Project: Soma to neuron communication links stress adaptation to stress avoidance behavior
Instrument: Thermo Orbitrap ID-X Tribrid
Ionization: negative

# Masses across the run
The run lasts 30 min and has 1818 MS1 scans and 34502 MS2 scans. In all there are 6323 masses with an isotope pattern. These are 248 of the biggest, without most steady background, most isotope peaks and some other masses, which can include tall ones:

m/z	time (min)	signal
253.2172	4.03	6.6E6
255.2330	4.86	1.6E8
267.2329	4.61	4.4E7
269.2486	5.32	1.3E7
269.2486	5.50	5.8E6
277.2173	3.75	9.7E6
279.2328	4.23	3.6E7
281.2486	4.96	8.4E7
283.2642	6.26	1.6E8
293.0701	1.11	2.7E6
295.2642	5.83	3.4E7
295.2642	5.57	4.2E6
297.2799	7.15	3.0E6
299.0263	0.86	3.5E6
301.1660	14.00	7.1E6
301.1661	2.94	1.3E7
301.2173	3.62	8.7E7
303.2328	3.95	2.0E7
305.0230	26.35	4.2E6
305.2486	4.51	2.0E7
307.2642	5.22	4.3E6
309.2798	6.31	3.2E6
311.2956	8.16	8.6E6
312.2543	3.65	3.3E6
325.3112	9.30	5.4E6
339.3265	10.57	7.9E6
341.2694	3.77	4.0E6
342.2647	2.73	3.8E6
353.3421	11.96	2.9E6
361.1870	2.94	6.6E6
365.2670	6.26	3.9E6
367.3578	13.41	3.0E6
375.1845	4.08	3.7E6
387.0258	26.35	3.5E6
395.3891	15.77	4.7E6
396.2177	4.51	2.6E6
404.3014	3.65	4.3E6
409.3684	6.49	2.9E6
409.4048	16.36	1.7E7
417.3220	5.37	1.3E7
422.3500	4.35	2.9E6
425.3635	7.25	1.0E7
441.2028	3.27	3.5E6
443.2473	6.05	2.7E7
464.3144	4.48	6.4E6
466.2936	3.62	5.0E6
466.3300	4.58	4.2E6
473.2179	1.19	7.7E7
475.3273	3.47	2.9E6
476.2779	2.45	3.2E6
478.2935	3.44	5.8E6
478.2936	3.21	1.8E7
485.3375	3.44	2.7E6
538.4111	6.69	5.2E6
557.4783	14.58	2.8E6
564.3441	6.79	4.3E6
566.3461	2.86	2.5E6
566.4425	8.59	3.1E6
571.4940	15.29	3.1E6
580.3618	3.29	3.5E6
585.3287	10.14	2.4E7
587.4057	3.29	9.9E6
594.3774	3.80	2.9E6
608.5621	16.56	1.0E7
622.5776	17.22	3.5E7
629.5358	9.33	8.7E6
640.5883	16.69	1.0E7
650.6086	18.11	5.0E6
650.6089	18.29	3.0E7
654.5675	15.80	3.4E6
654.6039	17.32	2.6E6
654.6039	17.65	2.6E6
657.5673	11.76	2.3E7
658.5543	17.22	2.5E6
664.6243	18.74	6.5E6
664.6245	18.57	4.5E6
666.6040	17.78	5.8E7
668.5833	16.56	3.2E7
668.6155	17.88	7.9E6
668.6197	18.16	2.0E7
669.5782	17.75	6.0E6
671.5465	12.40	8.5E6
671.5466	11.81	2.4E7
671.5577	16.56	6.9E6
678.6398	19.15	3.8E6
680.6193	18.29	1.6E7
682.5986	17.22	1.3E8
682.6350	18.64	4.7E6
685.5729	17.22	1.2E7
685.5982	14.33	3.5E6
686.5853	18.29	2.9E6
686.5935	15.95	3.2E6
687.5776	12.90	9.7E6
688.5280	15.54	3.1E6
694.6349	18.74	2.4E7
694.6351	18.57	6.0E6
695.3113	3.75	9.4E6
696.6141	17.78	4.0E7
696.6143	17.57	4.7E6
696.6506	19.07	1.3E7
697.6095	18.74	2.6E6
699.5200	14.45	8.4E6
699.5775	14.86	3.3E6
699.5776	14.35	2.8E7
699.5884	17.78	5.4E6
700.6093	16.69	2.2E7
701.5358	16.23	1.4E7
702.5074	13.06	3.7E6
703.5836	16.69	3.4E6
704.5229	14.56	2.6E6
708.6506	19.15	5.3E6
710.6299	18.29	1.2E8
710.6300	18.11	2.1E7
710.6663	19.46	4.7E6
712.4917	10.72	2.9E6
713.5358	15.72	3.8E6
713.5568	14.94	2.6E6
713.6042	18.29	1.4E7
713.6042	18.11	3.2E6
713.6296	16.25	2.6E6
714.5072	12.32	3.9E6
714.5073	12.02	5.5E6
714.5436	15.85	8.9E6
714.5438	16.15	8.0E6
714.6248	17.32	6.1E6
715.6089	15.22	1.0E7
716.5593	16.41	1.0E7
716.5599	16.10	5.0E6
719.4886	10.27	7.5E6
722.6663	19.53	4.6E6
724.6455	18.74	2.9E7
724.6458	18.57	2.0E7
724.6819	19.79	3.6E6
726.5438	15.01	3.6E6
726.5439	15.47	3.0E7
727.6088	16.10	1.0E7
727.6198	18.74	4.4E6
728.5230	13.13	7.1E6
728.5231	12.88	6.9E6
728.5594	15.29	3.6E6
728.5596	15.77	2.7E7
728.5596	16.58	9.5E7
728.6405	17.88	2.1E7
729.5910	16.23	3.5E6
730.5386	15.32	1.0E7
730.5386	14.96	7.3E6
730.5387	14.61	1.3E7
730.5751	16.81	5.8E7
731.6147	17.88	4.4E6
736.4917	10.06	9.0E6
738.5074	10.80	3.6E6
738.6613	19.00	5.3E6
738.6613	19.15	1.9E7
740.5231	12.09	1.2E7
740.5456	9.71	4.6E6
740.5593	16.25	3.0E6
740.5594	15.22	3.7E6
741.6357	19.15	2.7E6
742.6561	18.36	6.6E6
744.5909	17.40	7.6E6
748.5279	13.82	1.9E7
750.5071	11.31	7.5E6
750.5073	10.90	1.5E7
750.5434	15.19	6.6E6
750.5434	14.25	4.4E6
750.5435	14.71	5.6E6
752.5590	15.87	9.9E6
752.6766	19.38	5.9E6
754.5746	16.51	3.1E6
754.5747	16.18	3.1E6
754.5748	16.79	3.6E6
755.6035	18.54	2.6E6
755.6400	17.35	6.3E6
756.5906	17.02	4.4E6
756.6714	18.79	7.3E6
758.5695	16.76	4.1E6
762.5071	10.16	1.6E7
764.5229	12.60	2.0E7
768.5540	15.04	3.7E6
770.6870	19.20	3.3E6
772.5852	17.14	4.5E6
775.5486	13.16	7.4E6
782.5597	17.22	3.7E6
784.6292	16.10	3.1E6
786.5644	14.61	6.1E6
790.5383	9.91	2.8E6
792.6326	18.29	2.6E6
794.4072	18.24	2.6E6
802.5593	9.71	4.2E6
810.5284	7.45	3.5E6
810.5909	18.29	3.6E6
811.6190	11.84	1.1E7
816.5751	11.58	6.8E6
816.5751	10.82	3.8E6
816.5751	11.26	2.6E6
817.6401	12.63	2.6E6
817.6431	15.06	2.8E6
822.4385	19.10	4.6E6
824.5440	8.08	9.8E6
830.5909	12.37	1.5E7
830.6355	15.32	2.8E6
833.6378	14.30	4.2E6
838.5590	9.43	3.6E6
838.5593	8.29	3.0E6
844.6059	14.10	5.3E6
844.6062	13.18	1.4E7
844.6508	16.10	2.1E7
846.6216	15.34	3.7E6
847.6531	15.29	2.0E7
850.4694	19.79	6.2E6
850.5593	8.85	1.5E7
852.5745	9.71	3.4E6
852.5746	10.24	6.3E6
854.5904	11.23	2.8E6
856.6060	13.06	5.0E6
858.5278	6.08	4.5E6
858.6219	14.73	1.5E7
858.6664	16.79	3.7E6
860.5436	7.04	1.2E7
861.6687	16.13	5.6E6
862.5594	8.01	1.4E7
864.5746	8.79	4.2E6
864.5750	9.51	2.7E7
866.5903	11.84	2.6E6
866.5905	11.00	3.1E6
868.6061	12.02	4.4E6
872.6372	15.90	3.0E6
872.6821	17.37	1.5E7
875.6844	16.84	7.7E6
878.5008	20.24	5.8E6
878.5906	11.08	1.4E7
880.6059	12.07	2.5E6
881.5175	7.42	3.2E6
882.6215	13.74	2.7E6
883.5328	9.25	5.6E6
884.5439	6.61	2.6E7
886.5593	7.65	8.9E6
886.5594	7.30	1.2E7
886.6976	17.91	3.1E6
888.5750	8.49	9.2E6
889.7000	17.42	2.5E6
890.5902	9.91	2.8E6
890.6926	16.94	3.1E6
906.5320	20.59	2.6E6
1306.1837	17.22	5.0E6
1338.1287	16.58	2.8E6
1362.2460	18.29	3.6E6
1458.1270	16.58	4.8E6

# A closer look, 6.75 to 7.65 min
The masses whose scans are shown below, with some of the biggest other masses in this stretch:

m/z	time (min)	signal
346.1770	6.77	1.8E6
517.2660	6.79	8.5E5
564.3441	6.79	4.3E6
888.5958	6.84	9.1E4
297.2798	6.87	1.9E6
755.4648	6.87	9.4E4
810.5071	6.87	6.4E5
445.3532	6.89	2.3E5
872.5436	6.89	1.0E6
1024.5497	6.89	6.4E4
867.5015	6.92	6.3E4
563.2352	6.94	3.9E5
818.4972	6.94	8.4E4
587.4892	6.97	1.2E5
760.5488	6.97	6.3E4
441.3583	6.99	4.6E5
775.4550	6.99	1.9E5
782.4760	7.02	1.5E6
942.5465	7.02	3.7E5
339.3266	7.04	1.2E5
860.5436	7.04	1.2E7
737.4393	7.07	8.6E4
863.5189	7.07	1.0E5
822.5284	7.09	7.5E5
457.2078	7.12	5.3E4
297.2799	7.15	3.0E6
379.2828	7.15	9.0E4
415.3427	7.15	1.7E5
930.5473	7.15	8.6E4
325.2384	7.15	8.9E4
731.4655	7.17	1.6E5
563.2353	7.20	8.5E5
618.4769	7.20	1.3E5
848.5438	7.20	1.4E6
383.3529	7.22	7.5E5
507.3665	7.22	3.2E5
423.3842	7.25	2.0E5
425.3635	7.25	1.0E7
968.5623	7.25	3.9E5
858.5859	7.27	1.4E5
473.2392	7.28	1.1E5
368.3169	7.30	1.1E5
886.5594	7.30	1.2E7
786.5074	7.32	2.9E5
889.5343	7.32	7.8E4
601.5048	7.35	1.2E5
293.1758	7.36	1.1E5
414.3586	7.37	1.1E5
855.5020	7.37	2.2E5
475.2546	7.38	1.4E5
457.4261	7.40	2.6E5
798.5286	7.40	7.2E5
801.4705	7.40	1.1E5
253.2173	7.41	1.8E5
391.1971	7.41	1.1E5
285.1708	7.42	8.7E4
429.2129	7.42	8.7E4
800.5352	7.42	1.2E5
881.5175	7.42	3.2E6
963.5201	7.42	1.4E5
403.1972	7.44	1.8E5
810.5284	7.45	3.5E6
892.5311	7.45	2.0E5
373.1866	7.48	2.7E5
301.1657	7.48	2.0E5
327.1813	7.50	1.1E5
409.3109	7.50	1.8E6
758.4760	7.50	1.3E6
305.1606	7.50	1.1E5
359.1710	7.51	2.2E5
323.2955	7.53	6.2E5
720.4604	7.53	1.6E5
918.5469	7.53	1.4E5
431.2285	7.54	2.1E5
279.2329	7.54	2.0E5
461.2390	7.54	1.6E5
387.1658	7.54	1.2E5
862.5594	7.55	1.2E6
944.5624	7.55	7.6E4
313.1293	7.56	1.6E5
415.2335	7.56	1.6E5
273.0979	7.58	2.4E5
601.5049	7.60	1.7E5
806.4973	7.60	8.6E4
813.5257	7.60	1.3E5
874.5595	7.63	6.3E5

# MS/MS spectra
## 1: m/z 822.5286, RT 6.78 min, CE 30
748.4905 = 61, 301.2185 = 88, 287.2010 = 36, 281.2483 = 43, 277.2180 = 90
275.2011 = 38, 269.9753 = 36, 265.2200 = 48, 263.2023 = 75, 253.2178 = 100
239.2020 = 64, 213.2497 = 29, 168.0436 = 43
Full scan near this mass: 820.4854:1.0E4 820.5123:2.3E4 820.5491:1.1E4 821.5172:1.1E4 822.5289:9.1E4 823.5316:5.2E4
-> Level 3: PC 35:6 | C43H74NO8P | [M+CH3COO]-.
Peaks: 168.0436: C4H11NO4P- | 239.2020: C15H27O2- | 253.2178: C16H29O2- | 263.2023: C17H27O2- | 275.2011: C18H27O2- | 277.2180: C18H29O2- | 281.2483: C18H33O2- | 287.2010: C19H27O2- | 748.4905: C42H71NO8P-

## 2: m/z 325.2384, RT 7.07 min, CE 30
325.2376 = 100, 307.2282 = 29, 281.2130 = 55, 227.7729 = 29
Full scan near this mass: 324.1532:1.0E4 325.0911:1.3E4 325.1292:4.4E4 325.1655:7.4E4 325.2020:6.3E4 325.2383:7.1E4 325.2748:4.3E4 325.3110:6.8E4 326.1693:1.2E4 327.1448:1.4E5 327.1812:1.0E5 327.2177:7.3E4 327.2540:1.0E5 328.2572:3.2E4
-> Ion formula C19H33O4-; adduct and structure open.
Peaks: 281.2130: C17H29O3- | 307.2282: C19H31O3- | 325.2376: C19H33O4- precursor

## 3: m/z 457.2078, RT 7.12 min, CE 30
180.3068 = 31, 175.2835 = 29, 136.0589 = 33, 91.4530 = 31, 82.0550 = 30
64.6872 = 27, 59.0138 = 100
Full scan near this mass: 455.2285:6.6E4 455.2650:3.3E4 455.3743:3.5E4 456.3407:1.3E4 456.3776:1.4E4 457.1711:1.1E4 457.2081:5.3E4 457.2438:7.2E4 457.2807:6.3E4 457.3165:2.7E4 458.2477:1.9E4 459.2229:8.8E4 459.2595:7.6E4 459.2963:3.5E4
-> Tentative composition C22H33O10-. Some main peaks are unassigned, so the spectrum may be mixed. The spectrum may be mixed.

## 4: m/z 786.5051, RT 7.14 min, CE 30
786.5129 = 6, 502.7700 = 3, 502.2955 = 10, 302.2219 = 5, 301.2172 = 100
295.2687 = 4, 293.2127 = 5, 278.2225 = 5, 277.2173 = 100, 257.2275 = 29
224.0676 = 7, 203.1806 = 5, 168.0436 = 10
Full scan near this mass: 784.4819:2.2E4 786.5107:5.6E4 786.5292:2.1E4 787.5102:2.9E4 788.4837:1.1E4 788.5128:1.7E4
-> C45H73NO8P-; most likely C45H74NO8P as [M-H]-. No structure assigned. Likely class: Glycerophospholipids.
Ranked candidates for C45H74NO8P [M-H]-: CCC=CCC=CCC=CCC=CCC=CCCCC(=O)OC(COC(=O)CCCCC=CCC=CCC=CCCCCC)COP(=O)(O)OCCN(C)C, p=0.18 | CCC=CCC=CCC=CCC=CCC=CCCCC(=O)OCC(COP(=O)(O)OCCN(C)C)OC(=O)CCCCCCCC=CCC=CCC=CCC, p=0.17 | something else, p=0.65
Peaks: 168.0436: C4H11NO4P- | 203.1806: C15H23- | 257.2275: C19H29- | 277.2173: C18H29O2- | 293.2127: C18H29O3- | 301.2172: C20H29O2- | 786.5129: C45H73NO8P- precursor

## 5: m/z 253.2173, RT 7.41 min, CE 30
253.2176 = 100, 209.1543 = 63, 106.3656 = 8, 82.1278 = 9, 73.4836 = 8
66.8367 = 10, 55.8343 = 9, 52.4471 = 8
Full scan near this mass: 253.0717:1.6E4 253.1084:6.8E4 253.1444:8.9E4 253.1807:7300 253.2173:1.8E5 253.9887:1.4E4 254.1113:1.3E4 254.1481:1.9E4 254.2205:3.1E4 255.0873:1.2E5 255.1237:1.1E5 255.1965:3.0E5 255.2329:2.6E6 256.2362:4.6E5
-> Ion formula C16H29O2-; adduct and structure open. A better scan would help confirm this. The spectrum may be mixed.
Peaks: 209.1543: C13H21O2- | 253.2176: C16H29O2- precursor

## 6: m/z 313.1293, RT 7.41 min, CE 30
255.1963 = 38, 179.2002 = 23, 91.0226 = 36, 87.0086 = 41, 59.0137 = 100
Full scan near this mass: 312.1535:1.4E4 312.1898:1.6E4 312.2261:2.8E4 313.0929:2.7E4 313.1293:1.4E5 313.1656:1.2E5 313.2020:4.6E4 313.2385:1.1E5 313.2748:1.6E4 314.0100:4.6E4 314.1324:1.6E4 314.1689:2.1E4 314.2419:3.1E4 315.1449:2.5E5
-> Tentative composition C15H21O7-. A better scan would help confirm this. The spectrum may be mixed.
Peaks: 59.0137: C2H3O2- | 87.0086: C3H3O3-

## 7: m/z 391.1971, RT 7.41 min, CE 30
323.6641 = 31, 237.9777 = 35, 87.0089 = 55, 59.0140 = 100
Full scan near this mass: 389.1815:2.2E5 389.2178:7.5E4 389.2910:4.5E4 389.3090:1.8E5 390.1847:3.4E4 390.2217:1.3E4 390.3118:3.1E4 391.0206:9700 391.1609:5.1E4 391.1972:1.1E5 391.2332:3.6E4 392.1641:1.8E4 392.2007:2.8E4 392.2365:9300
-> Tentative composition C18H31O9-.
Peaks: 59.0140: C2H3O2- | 87.0089: C3H3O3-

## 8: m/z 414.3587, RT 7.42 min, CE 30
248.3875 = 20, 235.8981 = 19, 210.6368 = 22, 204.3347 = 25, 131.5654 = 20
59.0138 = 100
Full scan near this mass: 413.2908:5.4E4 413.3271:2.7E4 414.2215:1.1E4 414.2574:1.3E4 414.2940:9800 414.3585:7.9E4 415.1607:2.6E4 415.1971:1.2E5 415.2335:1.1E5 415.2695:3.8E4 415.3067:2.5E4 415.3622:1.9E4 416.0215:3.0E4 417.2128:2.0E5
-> Ion formula C24H48NO4-; adduct and structure open. A better scan would help confirm this. Some main peaks are unassigned, so the spectrum may be mixed.

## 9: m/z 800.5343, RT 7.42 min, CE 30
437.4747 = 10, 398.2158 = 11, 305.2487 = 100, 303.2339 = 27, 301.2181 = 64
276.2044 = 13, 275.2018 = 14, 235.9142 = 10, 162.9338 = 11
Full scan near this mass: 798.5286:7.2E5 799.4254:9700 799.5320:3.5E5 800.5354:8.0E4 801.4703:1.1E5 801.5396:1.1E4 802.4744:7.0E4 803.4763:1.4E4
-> Tentative composition C43H77NO10P-.

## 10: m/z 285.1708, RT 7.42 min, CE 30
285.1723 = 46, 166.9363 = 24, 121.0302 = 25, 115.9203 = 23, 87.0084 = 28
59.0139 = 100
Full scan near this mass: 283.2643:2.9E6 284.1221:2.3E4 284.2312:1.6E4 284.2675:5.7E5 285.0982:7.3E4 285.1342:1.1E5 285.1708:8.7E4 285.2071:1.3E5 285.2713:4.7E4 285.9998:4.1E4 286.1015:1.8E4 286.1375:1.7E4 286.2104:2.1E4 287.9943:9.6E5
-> Tentative composition C15H25O5-. The spectrum may be mixed.
Peaks: 59.0139: C2H3O2- | 87.0084: C3H3O3- | 121.0302: C7H5O2- | 285.1723: C15H25O5- precursor

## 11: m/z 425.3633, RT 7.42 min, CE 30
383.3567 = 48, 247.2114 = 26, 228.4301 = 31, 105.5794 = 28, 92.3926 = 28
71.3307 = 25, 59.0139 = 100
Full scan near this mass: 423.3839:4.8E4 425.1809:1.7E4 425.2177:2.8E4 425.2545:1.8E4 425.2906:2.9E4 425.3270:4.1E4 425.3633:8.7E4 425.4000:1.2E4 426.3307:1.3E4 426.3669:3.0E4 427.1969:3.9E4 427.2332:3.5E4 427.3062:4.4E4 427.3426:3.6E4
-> Ion formula C26H49O4-; adduct and structure open. The spectrum may be mixed.

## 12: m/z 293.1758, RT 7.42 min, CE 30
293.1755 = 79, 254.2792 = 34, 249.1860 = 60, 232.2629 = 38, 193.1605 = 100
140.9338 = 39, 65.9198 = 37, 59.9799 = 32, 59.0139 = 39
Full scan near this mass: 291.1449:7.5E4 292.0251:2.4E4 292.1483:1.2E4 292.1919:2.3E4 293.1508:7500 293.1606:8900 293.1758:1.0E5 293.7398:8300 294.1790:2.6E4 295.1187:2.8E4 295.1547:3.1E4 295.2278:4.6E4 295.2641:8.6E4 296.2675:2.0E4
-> Tentative composition C17H25O4-.
Peaks: 59.0139: C2H3O2- | 193.1605: C13H21O- | 249.1860: C16H25O2- | 293.1755: C17H25O4- precursor

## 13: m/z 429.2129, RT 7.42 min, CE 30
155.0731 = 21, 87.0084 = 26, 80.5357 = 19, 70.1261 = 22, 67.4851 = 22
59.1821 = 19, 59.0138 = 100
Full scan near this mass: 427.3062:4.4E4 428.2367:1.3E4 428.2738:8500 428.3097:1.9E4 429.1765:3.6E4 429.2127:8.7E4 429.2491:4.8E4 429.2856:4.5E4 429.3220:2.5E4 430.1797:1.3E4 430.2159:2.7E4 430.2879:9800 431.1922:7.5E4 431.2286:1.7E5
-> Tentative composition C21H33O9-. A better scan would help confirm this. The spectrum may be mixed.
Peaks: 59.0138: C2H3O2- | 87.0084: C3H3O3-

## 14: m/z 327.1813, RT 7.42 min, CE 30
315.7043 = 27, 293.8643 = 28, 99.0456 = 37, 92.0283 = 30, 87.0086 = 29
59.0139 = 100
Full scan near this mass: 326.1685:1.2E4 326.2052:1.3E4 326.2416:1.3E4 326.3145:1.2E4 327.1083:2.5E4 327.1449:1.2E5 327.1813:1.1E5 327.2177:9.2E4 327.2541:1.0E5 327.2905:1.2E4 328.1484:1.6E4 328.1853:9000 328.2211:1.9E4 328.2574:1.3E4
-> Tentative composition C17H27O6-. A better scan would help confirm this. The spectrum may be mixed.
Peaks: 59.0139: C2H3O2- | 87.0086: C3H3O3- | 99.0456: C5H7O2-

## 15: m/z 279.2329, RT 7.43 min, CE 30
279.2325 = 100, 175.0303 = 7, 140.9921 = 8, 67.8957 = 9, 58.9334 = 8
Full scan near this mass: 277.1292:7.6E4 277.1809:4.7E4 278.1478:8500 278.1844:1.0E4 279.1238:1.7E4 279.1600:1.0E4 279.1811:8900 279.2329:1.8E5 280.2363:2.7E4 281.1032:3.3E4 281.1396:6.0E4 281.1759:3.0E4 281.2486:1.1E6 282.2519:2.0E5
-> Tentative composition C18H31O2-. Another ion of the same compound would help confirm this.

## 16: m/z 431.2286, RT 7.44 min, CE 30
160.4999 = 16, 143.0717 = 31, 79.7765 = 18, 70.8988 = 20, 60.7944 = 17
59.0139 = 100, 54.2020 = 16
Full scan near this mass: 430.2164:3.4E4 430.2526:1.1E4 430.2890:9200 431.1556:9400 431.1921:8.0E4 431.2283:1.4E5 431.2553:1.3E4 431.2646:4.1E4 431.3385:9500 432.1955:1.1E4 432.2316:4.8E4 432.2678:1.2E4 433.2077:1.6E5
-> Ion formula C21H35O9-; adduct and structure open. A better scan would help confirm this. The spectrum may be mixed.
Peaks: 59.0139: C2H3O2- | 143.0717: C7H11O3-

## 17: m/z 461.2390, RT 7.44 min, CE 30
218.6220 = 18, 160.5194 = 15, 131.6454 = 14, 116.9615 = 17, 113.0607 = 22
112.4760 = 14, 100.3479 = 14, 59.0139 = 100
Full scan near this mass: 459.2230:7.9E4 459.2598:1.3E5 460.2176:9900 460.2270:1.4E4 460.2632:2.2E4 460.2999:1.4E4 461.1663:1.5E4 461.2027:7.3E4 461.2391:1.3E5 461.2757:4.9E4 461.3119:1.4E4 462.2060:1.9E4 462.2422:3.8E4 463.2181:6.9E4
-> Ion formula C22H37O10-; adduct and structure open. A better scan would help confirm this. The spectrum may be mixed.
Peaks: 59.0139: C2H3O2- | 113.0607: C6H9O2-

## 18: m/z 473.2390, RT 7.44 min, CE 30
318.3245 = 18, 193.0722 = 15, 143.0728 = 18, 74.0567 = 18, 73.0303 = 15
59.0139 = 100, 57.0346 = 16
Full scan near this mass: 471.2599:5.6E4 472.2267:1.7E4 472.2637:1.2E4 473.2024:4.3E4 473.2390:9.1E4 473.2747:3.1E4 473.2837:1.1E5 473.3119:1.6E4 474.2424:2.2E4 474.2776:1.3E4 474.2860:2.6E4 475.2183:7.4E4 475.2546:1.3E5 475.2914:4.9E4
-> Tentative composition C23H37O10-. Another ion of the same compound would help confirm this. The spectrum may be mixed.
Peaks: 57.0346: C3H5O- | 59.0139: C2H3O2- | 73.0303: C3H5O2- | 193.0722: C7H13O6-

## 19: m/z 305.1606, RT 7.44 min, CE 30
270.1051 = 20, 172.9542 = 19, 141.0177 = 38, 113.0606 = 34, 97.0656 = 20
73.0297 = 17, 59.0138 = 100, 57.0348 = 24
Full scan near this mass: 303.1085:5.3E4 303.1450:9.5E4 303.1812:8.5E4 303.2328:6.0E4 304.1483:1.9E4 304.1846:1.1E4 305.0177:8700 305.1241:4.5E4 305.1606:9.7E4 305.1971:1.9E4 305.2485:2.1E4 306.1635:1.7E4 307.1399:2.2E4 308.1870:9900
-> Tentative composition C14H25O7-. A better scan would help confirm this.
Peaks: 57.0348: C3H5O- | 59.0138: C2H3O2- | 73.0297: C3H5O2- | 97.0656: C6H9O- | 113.0606: C6H9O2-

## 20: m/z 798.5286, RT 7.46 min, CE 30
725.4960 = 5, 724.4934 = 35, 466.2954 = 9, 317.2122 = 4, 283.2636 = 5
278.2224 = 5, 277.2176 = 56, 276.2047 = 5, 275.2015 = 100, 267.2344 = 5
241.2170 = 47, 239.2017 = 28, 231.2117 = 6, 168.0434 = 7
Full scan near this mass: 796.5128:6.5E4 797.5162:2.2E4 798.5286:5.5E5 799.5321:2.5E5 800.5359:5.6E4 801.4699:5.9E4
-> phosphatidylcholine; PC 33:4; C41H74NO8P; [M+CH3COO]-.
Peaks: 168.0434: C4H11NO4P- | 231.2117: C17H27- | 239.2017: C15H27O2- | 241.2170: C15H29O2- | 275.2015: C18H27O2- | 277.2176: C18H29O2- | 283.2636: C18H35O2- | 317.2122: C20H29O3- | 724.4934: C40H71NO8P-

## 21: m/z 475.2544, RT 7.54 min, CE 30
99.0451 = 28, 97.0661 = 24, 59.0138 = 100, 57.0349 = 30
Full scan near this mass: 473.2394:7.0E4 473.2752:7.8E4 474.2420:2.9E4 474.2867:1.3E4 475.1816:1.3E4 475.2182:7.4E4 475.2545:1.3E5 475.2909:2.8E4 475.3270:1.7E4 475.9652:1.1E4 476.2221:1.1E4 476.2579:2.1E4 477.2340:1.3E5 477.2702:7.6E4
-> Ion formula C23H39O10-; adduct and structure open.
Peaks: 57.0349: C3H5O- | 59.0138: C2H3O2- | 97.0661: C6H9O- | 99.0451: C5H7O2-

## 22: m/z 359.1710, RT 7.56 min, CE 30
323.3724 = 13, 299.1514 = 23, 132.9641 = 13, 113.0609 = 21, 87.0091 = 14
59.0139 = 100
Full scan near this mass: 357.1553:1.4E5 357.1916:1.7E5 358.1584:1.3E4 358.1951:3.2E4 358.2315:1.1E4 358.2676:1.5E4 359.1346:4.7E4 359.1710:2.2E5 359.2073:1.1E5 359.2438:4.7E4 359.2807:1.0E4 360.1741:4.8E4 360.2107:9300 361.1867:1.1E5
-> Ion formula C17H27O8-; adduct and structure open.
Peaks: 59.0139: C2H3O2- | 87.0091: C3H3O3- | 113.0609: C6H9O2-

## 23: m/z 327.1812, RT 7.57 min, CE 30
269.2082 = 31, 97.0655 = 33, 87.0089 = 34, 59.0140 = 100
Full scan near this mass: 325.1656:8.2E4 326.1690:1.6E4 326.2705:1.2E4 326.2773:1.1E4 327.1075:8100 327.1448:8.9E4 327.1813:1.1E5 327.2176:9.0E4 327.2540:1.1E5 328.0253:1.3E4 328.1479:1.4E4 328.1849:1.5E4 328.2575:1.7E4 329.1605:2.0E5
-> Ion formula C17H27O6-; adduct and structure open.
Peaks: 59.0140: C2H3O2- | 87.0089: C3H3O3- | 97.0655: C6H9O-

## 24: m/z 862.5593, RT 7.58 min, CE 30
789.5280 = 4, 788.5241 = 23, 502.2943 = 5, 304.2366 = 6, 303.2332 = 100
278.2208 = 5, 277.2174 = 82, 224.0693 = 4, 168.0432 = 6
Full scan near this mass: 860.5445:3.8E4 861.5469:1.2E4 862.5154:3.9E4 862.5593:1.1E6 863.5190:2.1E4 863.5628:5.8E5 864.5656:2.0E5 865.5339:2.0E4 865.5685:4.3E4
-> Fragments are those of a phosphatidylcholine. Mass fits PC 18:3_20:4, C46H78NO8P, as [M+CH3COO]-.
Peaks: 168.0432: C4H11NO4P- | 277.2174: C18H29O2- | 303.2332: C20H31O2- | 502.2943: C25H45NO7P- | 788.5241: C45H75NO8P-

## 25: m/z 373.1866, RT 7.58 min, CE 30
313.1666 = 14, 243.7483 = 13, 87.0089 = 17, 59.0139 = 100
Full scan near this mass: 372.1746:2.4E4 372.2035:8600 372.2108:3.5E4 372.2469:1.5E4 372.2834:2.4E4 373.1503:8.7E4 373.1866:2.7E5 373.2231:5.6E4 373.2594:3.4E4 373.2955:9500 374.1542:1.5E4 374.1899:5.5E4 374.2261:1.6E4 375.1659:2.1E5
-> Ion formula C18H29O8-; adduct and structure open.
Peaks: 59.0139: C2H3O2- | 87.0089: C3H3O3- | 313.1666: C16H25O6-

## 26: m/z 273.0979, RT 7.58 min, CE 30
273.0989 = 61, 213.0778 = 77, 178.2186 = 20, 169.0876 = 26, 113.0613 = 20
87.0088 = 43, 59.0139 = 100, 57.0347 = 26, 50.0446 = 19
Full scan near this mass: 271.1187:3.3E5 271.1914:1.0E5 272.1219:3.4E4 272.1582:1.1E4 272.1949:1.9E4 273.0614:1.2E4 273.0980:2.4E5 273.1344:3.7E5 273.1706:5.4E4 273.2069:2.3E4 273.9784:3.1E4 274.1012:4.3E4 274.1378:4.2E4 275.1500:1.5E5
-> Ion formula C12H17O7-; adduct and structure open.
Peaks: 57.0347: C3H5O- | 59.0139: C2H3O2- | 87.0088: C3H3O3- | 113.0613: C6H9O2- | 169.0876: C9H13O3- | 213.0778: C10H13O5- | 273.0989: C12H17O7- precursor

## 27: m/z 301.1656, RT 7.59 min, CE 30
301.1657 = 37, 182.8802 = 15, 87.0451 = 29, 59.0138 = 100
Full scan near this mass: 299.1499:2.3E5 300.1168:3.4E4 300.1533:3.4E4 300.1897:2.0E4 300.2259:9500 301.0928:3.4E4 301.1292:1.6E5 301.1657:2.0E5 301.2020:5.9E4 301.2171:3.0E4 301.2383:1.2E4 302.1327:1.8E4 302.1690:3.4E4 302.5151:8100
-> Ion formula C15H25O6-; adduct and structure open.
Peaks: 59.0138: C2H3O2- | 87.0451: C4H7O2- | 301.1657: C15H25O6- precursor

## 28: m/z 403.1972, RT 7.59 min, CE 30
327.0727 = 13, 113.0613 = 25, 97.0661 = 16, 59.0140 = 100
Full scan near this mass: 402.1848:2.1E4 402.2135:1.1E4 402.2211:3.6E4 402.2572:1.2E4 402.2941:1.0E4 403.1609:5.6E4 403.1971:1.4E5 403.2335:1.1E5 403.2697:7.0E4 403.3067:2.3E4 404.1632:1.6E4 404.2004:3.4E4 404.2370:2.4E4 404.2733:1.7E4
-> Ion formula C19H31O9-; adduct and structure open.
Peaks: 59.0140: C2H3O2- | 97.0661: C6H9O- | 113.0613: C6H9O2-

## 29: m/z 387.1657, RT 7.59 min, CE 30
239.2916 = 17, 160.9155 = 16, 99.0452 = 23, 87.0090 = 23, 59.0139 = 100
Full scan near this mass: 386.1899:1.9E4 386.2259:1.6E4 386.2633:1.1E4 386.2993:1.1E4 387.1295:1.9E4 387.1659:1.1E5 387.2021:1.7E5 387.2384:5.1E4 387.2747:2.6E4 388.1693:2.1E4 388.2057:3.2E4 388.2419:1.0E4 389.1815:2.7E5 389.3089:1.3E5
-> Ion formula C18H27O9-; adduct and structure open.
Peaks: 59.0139: C2H3O2- | 87.0090: C3H3O3- | 99.0452: C5H7O2-

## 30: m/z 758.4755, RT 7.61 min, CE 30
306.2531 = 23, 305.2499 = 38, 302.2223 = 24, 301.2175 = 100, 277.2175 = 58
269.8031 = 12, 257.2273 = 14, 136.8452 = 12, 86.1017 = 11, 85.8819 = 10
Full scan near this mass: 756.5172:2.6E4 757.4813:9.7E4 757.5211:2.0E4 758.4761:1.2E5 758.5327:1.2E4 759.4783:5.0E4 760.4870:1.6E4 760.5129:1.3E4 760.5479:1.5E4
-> C43H69NO8P-; most likely C43H70NO8P as [M-H]-. No structure assigned. Likely class: Glycerophospholipids.
Peaks: 257.2273: C19H29- | 277.2175: C18H29O2- | 301.2175: C20H29O2-

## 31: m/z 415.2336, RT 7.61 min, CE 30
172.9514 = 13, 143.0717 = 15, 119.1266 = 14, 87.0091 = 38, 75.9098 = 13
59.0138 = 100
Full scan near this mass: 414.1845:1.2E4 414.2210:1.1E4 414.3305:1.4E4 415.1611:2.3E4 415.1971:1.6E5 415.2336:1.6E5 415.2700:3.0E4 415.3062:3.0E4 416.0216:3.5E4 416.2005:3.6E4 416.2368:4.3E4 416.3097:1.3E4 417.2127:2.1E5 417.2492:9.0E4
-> Ion formula C21H35O8-; adduct and structure open.
Peaks: 59.0138: C2H3O2- | 87.0091: C3H3O3- | 143.0717: C7H11O3-

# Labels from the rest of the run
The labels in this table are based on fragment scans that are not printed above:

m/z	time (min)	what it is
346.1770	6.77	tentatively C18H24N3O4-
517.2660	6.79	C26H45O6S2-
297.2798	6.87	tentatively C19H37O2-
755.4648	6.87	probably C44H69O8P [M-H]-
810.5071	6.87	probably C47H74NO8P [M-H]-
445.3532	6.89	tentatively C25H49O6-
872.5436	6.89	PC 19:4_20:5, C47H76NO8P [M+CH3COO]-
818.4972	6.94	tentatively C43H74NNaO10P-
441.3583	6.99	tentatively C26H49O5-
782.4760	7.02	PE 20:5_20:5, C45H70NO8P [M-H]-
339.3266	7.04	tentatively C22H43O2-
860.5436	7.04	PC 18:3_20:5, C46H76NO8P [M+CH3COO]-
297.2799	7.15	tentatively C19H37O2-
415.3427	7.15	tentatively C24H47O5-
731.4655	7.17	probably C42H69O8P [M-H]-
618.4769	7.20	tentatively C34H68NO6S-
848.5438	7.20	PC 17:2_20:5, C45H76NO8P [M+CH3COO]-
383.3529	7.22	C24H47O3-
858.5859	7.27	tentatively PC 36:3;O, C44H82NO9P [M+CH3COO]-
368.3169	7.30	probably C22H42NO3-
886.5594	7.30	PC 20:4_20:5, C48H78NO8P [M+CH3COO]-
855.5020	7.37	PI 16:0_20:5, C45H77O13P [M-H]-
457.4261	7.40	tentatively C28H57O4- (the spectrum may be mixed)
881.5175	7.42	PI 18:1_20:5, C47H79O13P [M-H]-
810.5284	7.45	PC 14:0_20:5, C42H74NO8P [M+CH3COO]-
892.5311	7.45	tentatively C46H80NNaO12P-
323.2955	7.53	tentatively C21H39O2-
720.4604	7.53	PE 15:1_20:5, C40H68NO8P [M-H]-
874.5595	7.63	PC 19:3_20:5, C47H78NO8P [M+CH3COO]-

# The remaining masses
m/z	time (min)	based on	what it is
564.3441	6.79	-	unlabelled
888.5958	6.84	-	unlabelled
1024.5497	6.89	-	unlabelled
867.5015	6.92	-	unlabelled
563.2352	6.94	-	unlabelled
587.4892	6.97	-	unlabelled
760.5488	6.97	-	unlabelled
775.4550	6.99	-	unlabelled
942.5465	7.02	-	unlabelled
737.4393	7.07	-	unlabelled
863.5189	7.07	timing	probably [M+NO3]- of the molecule that gives 860.5436 (PC 18:3_20:5)
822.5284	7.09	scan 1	PC 35:6, C43H74NO8P [M+CH3COO]-
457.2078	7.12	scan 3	tentatively C22H33O10- (the spectrum may be mixed)
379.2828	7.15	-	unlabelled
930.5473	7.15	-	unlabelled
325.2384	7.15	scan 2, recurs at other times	C19H33O4- (perhaps background, or a peak's tail)
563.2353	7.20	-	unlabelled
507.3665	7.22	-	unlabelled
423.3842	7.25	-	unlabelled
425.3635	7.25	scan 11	probably C26H49O4- (the spectrum may be mixed)
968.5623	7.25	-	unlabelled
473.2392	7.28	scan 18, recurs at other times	tentatively C23H37O10- (the spectrum may be mixed) (perhaps background, or a peak's tail)
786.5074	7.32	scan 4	probably C45H74NO8P [M-H]-
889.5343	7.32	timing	probably [M+NO3]- of the molecule that gives 886.5594 (PC 20:4_20:5)
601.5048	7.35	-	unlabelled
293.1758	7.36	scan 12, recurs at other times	tentatively C17H25O4- (perhaps background, or a peak's tail)
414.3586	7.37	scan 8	probably C24H48NO4- (the spectrum may be mixed)
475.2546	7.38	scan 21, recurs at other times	C23H39O10- (perhaps background, or a peak's tail)
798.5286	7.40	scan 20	PC 33:4, C41H74NO8P [M+CH3COO]-
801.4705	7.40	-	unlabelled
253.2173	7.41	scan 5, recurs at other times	probably C16H29O2- (the spectrum may be mixed) (perhaps background, or a peak's tail)
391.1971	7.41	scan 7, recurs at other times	tentatively C18H31O9- (perhaps background, or a peak's tail)
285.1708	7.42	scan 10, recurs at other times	tentatively C15H25O5- (the spectrum may be mixed) (perhaps background, or a peak's tail)
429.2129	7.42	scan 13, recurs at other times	tentatively C21H33O9- (the spectrum may be mixed) (perhaps background, or a peak's tail)
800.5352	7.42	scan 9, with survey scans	probably an isotope peak of 798.5286
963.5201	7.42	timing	probably [M-H+CH3COONa]- of the molecule that gives 881.5175 (PI 18:1_20:5)
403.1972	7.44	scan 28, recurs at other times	C19H31O9- (perhaps background, or a peak's tail)
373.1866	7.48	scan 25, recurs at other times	C18H29O8- (perhaps background, or a peak's tail)
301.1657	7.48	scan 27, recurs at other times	C15H25O6- (perhaps background, or a peak's tail)
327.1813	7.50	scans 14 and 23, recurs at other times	tentatively C17H27O6- (the spectrum may be mixed) (perhaps background, or a peak's tail)
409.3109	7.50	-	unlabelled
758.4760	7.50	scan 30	probably C43H70NO8P [M-H]-
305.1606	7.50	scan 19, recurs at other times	tentatively C14H25O7- (perhaps background, or a peak's tail)
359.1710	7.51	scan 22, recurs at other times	C17H27O8- (perhaps background, or a peak's tail)
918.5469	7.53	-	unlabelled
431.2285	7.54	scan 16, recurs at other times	probably C21H35O9- (the spectrum may be mixed) (perhaps background, or a peak's tail)
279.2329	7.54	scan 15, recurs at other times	tentatively C18H31O2- (perhaps background, or a peak's tail)
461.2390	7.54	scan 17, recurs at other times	probably C22H37O10- (the spectrum may be mixed) (perhaps background, or a peak's tail)
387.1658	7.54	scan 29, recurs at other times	C18H27O9- (perhaps background, or a peak's tail)
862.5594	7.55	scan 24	PC 18:3_20:4, C46H78NO8P [M+CH3COO]-
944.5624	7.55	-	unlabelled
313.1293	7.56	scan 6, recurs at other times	tentatively C15H21O7- (the spectrum may be mixed) (perhaps background, or a peak's tail)
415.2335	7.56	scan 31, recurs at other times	C21H35O8- (perhaps background, or a peak's tail)
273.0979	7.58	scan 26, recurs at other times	C12H17O7- (perhaps background, or a peak's tail)
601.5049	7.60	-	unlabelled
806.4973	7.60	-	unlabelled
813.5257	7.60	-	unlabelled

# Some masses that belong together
- At 7.04 min, 2 masses probably come from one molecule, PC 18:3_20:5 (C46H76NO8P): 860.5436 [M+CH3COO]- and 863.5189 [M+NO3]-.
- At 7.30 min, 2 masses probably come from one molecule, PC 20:4_20:5 (C48H78NO8P): 886.5594 [M+CH3COO]- and 889.5343 [M+NO3]-.
- At 7.42 min, 2 masses probably come from one molecule, PI 18:1_20:5 (C47H79O13P): 881.5175 [M-H]- and 963.5201 [M-H+CH3COONa]-.